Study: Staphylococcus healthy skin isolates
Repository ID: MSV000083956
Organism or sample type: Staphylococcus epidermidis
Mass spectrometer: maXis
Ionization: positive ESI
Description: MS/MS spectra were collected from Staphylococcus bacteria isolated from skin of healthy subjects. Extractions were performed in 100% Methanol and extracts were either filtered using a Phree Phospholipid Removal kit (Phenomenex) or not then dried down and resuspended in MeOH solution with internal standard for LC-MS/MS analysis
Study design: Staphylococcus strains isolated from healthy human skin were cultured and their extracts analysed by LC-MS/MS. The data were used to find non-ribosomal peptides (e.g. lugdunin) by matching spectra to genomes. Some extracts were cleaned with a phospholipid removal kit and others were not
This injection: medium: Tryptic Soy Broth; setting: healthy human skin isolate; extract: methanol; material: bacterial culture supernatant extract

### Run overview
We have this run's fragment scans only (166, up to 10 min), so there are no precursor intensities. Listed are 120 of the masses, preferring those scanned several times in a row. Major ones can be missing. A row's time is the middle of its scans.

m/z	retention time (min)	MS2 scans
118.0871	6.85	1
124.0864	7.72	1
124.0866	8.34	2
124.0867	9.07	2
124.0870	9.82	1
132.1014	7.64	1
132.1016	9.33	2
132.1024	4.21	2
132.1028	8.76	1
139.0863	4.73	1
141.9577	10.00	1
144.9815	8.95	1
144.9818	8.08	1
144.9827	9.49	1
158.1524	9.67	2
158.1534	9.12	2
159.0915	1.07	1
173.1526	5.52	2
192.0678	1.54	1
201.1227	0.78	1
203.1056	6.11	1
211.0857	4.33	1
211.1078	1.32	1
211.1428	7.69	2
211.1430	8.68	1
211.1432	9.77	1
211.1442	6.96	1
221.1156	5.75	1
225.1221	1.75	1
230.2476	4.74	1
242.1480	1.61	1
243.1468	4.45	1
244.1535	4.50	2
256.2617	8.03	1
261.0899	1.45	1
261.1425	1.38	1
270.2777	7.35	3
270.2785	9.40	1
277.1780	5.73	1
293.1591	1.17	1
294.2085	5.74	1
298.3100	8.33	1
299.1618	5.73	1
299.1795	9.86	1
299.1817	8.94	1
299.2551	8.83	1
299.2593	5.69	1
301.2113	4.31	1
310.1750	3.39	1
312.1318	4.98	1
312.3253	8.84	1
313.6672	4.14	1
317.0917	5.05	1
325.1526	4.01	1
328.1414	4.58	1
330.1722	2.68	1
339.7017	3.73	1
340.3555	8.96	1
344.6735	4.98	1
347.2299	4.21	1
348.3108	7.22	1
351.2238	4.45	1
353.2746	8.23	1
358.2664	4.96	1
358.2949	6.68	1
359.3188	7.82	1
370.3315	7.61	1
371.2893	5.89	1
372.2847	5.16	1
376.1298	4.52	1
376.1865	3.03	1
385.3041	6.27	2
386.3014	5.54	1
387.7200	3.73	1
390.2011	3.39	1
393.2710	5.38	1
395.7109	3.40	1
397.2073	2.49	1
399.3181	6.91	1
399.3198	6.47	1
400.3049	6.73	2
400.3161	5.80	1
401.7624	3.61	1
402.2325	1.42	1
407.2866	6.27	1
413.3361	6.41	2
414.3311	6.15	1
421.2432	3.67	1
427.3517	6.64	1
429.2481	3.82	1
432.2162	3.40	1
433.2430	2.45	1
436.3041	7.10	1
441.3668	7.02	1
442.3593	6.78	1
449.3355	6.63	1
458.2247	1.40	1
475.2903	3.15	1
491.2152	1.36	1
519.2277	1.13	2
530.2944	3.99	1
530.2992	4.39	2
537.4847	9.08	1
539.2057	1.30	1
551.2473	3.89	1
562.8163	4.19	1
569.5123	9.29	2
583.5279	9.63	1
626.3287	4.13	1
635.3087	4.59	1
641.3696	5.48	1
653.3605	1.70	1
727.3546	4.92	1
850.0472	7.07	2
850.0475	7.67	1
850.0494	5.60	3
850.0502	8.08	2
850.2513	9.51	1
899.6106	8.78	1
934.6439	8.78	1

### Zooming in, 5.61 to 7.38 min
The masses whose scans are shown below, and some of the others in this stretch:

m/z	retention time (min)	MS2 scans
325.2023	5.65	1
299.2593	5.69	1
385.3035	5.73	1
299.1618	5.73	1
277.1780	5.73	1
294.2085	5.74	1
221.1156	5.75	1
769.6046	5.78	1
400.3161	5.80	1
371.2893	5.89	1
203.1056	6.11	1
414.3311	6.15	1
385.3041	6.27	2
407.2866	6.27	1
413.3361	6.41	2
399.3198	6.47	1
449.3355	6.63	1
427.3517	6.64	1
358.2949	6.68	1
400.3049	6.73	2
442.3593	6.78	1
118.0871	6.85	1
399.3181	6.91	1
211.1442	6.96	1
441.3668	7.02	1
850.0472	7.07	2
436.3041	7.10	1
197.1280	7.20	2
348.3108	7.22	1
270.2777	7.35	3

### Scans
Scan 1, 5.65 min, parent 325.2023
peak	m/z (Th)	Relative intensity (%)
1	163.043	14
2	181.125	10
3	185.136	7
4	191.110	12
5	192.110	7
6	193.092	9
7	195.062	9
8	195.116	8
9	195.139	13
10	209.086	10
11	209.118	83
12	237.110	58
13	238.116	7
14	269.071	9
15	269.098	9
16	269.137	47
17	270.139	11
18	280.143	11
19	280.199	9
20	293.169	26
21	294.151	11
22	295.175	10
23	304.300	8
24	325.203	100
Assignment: C18H29O5+; most likely C18H28O5 as [M+H]+. No structure assigned. A better scan would help confirm this.
Assigned peaks:
- 325.203 C18H29O5+ precursor
- 269.137 C14H21O5+ (C4H8 lost)
- 237.110 C13H17O4+ (C5H12O lost)
- 209.118 C12H17O3+
- 195.139 C12H19O2+
- 195.116 C15H15+

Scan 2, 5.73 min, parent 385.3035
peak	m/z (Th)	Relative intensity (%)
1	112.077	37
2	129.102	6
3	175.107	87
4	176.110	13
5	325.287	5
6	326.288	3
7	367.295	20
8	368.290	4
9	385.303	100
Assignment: C21H41N2O4+; most likely C21H40N2O4 as [M+H]+. No structure assigned.
Ranked candidates for C21H40N2O4 [M+H]+:
- 0.10 CCCCCCCCCCCCCC(=O)NC(CCCNC(C)=O)C(=O)O (in silico)
- 0.09 CCCCCCCCCCCCCC(=O)NCCCC(NC(C)=O)C(=O)O (in silico)
- 0.81 not listed
Assigned peaks:
- 385.303 C21H41N2O4+ precursor
- 367.295 C21H39N2O3+ (H2O lost)
- 325.287 C19H37N2O2+ (C2H4O2 lost)
- 175.107 C7H15N2O3+
- 129.102 C6H13N2O+
- 112.077 C6H10NO+

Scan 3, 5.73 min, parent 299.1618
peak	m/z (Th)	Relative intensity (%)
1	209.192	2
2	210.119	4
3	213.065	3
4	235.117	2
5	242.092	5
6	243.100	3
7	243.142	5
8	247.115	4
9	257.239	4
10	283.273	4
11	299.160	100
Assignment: Ion formula C17H24NaO3+; adduct and structure open. Another ion of the same compound would help confirm this.

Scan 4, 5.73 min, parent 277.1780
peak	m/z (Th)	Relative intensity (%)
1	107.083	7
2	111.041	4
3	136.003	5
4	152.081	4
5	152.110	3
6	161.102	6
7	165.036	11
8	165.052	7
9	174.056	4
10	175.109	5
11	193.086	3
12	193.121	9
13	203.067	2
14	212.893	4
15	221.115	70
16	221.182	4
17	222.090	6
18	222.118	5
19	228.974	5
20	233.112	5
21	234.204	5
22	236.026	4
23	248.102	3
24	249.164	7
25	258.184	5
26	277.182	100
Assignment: Ion formula probably C17H25O3+. A better scan would help confirm this.
Assigned peaks:
- 277.182 C17H25O3+ precursor
- 221.115 C13H17O3+ (C4H8 lost)
- 193.121 C12H17O2+ (C5H8O lost)
- 193.086 C11H13O3+ (C6H12 lost)

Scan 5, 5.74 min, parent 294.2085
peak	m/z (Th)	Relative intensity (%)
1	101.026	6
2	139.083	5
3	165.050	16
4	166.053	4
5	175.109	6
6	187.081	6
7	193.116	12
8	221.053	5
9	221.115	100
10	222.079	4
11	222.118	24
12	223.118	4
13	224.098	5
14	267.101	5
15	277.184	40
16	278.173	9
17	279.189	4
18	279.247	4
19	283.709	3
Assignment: Ion formula C17H28NO3+; adduct and structure open. A better scan would help confirm this.
Ranked candidates for C17H24O3 [M+NH4]+:
- 0.10 3,5-Di-tert-butyl-4-hydroxycinnamic acid, (E)-, CC(C)(C)c1cc(C=CC(=O)O)cc(C(C)(C)C)c1O
- 0.90 not listed
Assigned peaks:
- 278.173 C16H24NO3+ (CH4 lost)
- 221.115 C13H17O3+ (C4H11N lost)
- 175.109 C12H15O+

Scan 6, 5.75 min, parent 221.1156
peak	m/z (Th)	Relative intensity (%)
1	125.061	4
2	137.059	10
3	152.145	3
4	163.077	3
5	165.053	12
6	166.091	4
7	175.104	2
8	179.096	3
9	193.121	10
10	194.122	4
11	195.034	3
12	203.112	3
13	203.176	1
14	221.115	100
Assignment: Ion formula probably C13H17O3+.
Assigned peaks:
- 221.115 C13H17O3+ precursor
- 193.121 C12H17O2+ (CO lost)
- 165.053 C9H9O3+ (C4H8 lost)
- 163.077 C10H11O2+ (C3H6O lost)
- 137.059 C8H9O2+ (C5H8O lost)
- 125.061 C7H9O2+ (C6H8O lost)

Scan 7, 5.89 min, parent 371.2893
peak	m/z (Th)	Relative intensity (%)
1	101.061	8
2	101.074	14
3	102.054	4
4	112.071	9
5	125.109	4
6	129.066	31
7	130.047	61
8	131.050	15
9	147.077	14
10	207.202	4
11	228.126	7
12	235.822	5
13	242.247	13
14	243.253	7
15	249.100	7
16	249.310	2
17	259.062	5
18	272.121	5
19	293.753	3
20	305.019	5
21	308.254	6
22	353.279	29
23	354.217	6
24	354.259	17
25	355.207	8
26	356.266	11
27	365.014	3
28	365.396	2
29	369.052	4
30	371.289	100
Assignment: Ion formula C20H39N2O4+; adduct and structure open.

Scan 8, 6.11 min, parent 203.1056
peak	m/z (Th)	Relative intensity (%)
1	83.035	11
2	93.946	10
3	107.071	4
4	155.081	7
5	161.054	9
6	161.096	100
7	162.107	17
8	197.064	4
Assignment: Tentatively octadecanoyl-[ACP], C=C(C)C1Cc2cc(C(C)=O)ccc2O1 (C13H14O2, [M+H]+).
Ranked candidates for C13H14O2 [M+H]+:
- 0.52 octadecanoyl-[ACP], C=C(C)C1Cc2cc(C(C)=O)ccc2O1
- 0.48 not listed
Assigned peaks:
- 161.096 C11H13O+ (C2H2O lost)

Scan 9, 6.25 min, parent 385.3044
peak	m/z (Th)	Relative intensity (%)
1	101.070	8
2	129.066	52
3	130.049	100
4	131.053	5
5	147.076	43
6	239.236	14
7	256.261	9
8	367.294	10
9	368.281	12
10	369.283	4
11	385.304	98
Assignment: Level 2: Gln-C16:0 | C21H40N2O4 | [M+H]+ | CCCCCCCCCCCCCCCC(=O)NC(CCC(N)=O)C(=O)O Chain isomers are possible.
Assigned peaks:
- 385.304 C21H41N2O4+ precursor
- 256.261 C16H34NO+
- 239.236 C16H31O+
- 147.076 C5H11N2O3+
- 130.049 C5H8NO3+
- 129.066 C5H9N2O2+
- 101.070 C4H9N2O+

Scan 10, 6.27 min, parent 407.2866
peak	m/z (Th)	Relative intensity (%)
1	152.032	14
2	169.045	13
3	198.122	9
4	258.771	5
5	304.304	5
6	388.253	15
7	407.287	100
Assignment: Comes out with scan 9, and the two masses fit one molecule, C21H40N2O4, as [M+H]+ there and [M+Na]+ here. So this ion is probably C21H40N2NaO4+.

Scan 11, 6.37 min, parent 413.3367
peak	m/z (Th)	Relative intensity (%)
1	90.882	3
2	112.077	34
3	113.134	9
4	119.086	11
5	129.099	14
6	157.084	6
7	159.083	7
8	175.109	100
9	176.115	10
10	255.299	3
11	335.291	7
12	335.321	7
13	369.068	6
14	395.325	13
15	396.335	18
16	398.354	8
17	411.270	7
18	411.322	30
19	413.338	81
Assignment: C23H45N2O4+; most likely C23H44N2O4 as [M+H]+. No structure assigned.
Ranked candidates for C23H44N2O4 [M+H]+:
- 0.18 CCCCCCCCCCCCCCCC(=O)NC(CCCNC(C)=O)C(=O)O (in silico)
- 0.12 CCCCCCCCCCCCCCCC(=O)NCCCC(NC(C)=O)C(=O)O
- 0.70 not listed
Assigned peaks:
- 413.338 C23H45N2O4+ precursor
- 395.325 C23H43N2O3+ (H2O lost)
- 335.291 C17H39N2O4+ (C6H6 lost)
- 175.109 C7H15N2O3+
- 157.084 C8H13O3+
- 119.086 C9H11+
- 113.134 C8H17+
- 112.077 C6H10NO+

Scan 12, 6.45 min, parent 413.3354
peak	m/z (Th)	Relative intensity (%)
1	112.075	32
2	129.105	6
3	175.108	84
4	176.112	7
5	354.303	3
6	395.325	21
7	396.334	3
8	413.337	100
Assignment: C23H45N2O4+; most likely C23H44N2O4 as [M+H]+. No structure assigned. Class: Carboxylic acids and derivatives.
Ranked candidates for C23H44N2O4 [M+H]+:
- 0.18 CCCCCCCCCCCCCCCC(=O)NC(CCCNC(C)=O)C(=O)O (in silico)
- 0.12 CCCCCCCCCCCCCCCC(=O)NCCCC(NC(C)=O)C(=O)O
- 0.70 not listed
Assigned peaks:
- 413.337 C23H45N2O4+ precursor
- 395.325 C23H43N2O3+ (H2O lost)
- 175.108 C7H15N2O3+
- 112.075 C6H10NO+

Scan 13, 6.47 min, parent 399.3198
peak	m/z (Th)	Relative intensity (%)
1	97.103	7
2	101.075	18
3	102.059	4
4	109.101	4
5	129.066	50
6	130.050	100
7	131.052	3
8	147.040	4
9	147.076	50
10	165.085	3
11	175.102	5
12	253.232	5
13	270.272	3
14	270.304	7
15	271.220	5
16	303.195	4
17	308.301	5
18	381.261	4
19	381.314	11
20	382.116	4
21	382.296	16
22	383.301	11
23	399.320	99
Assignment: C22H43N2O4+; most likely C22H42N2O4 as [M+H]+. No structure assigned. Class: Carboxylic acids and derivatives.
Ranked candidates for C22H42N2O4 [M+H]+:
- 0.12 5-amino-2-(heptadecanoylamino)-5-oxopentanoic acid, CCCCCCCCCCCCCCCCC(=O)NC(CCC(N)=O)C(=O)O (in silico)
- 0.88 not listed
Assigned peaks:
- 399.320 C22H43N2O4+ precursor
- 382.296 C22H40NO4+ (NH3 lost)
- 381.314 C22H41N2O3+ (H2O lost)
- 147.076 C5H11N2O3+
- 130.050 C5H8NO3+
- 129.066 C5H9N2O2+
- 97.103 C7H13+

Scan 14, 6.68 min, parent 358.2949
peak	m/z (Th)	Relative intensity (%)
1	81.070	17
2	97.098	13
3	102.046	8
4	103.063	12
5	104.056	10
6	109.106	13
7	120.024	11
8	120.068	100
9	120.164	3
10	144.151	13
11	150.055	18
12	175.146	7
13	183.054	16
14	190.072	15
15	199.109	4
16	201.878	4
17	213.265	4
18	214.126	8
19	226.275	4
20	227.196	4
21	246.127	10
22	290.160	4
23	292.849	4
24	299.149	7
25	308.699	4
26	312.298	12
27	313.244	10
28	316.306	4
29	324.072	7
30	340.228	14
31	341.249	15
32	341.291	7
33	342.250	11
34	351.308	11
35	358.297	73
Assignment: Ion formula probably C20H40NO4+. Some main peaks are unassigned, so the spectrum may be mixed.

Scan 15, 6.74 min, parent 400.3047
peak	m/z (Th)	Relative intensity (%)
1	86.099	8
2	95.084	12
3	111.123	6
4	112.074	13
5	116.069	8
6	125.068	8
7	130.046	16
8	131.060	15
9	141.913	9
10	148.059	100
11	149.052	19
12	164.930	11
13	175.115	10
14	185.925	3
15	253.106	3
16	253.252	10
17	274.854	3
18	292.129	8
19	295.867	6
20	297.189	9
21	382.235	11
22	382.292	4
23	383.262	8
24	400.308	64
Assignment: C22H42NO5+; most likely C22H41NO5 as [M+H]+. No structure assigned.
Assigned peaks:
- 400.308 C22H42NO5+ precursor
- 253.252 C17H33O+
- 148.059 C5H10NO4+
- 116.069 C5H10NO2+
- 112.074 C6H10NO+
- 95.084 C7H11+

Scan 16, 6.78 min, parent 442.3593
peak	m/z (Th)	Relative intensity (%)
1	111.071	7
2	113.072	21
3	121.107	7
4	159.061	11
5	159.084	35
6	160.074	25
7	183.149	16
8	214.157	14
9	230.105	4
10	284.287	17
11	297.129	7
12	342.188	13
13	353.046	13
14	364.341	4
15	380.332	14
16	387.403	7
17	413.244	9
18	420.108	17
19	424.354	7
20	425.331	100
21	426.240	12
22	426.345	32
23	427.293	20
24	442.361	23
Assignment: Ion formula probably C24H48N3O4+. A better scan would help confirm this.

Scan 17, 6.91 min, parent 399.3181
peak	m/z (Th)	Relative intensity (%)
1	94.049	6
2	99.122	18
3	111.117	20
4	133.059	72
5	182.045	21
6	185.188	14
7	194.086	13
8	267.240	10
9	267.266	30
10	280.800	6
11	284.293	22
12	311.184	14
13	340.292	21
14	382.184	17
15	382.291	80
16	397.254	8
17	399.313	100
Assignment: Mass differences fit NH3 to 382.291. Candidate ion formulas, none certain: C22H43N2O4+, score 0.81. The first would be C22H42N2O4 as [M+H]+. Under C22H43N2O4+: fragment formulas: 382.291 C22H40NO4+, 284.293 C18H38NO+, 267.266 C18H35O+, 267.240 C16H31N2O+, 185.188 C12H25O+, 133.059 C4H9N2O3+, 111.117 C8H15+, 94.049 C2H8NO3+. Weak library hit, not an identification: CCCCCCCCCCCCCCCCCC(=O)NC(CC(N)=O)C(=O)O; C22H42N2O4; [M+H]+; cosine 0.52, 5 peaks.

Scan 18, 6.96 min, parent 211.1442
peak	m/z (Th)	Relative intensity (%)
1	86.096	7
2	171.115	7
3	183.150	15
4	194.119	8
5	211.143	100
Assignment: C11H19N2O2+; most likely C11H18N2O2 as [M+H]+. No structure assigned. Class: Carboxylic acids and derivatives.
Assigned peaks:
- 211.143 C11H19N2O2+ precursor
- 194.119 C11H16NO2+ (NH3 lost)
- 183.150 C10H19N2O+ (CO lost)
- 86.096 C5H12N+

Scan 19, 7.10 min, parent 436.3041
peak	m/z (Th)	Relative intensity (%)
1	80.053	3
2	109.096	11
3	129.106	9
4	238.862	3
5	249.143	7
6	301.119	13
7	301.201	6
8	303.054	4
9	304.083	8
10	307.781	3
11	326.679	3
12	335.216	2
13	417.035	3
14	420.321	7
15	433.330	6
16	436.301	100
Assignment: Ion formula C23H43NNaO5+; adduct and structure open. Another ion of the same compound would help confirm this.

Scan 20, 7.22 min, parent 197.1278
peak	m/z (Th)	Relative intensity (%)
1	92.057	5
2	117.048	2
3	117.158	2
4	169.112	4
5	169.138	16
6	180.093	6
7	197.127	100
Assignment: Ion formula probably C10H17N2O2+. A better scan would help confirm this.

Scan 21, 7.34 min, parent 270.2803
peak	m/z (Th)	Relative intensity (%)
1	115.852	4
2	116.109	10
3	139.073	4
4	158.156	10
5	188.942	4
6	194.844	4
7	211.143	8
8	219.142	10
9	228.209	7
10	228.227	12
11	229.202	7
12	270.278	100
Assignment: Ion formula probably C17H36NO+. A better scan would help confirm this.

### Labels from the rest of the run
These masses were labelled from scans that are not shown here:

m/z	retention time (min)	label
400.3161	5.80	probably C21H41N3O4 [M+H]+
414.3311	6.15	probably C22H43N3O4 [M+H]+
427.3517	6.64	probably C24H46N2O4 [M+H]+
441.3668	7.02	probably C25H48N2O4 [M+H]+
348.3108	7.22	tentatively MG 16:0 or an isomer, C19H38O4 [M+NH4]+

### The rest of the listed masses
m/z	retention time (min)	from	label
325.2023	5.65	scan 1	probably C18H28O5 [M+H]+
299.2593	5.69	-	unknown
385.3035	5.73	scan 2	probably C21H40N2O4 [M+H]+
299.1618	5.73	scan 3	probably C17H24NaO3+
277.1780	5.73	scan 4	tentatively C17H25O3+
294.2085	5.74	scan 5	probably C17H28NO3+
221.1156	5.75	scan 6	tentatively C13H17O3+
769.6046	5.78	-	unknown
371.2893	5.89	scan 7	probably C20H39N2O4+
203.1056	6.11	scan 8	tentatively octadecanoyl-[ACP], C13H14O2 [M+H]+
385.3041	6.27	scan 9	putatively Gln-C16:0 or an isomer, C21H40N2O4 [M+H]+
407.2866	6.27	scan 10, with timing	probably [M+Na]+ of the molecule that gives 385.3041 (putatively Gln-C16:0 or an isomer)
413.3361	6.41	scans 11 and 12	probably C23H44N2O4 [M+H]+
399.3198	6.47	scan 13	probably C22H42N2O4 [M+H]+
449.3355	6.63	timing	probably [M+Na]+ of the molecule that gives 427.3517 (C24H46N2O4)
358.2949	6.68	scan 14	tentatively C20H40NO4+ (the spectrum may be mixed)
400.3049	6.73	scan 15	probably C22H41NO5 [M+H]+
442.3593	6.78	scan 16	tentatively C24H48N3O4+
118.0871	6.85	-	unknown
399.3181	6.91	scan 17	unknown
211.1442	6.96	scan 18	probably C11H18N2O2 [M+H]+
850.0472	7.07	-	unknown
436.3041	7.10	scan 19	probably C23H43NNaO5+
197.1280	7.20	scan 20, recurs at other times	tentatively C10H17N2O2+ (perhaps background, or a peak's tail)
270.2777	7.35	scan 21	tentatively C17H36NO+

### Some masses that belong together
- At 6.27 min, 2 masses probably come from one molecule, putatively Gln-C16:0 or an isomer (C21H40N2O4): 385.3041 [M+H]+ and 407.2866 [M+Na]+.
- At 6.64 min, 2 masses probably come from one molecule, C24H46N2O4: 427.3517 [M+H]+ and 449.3355 [M+Na]+.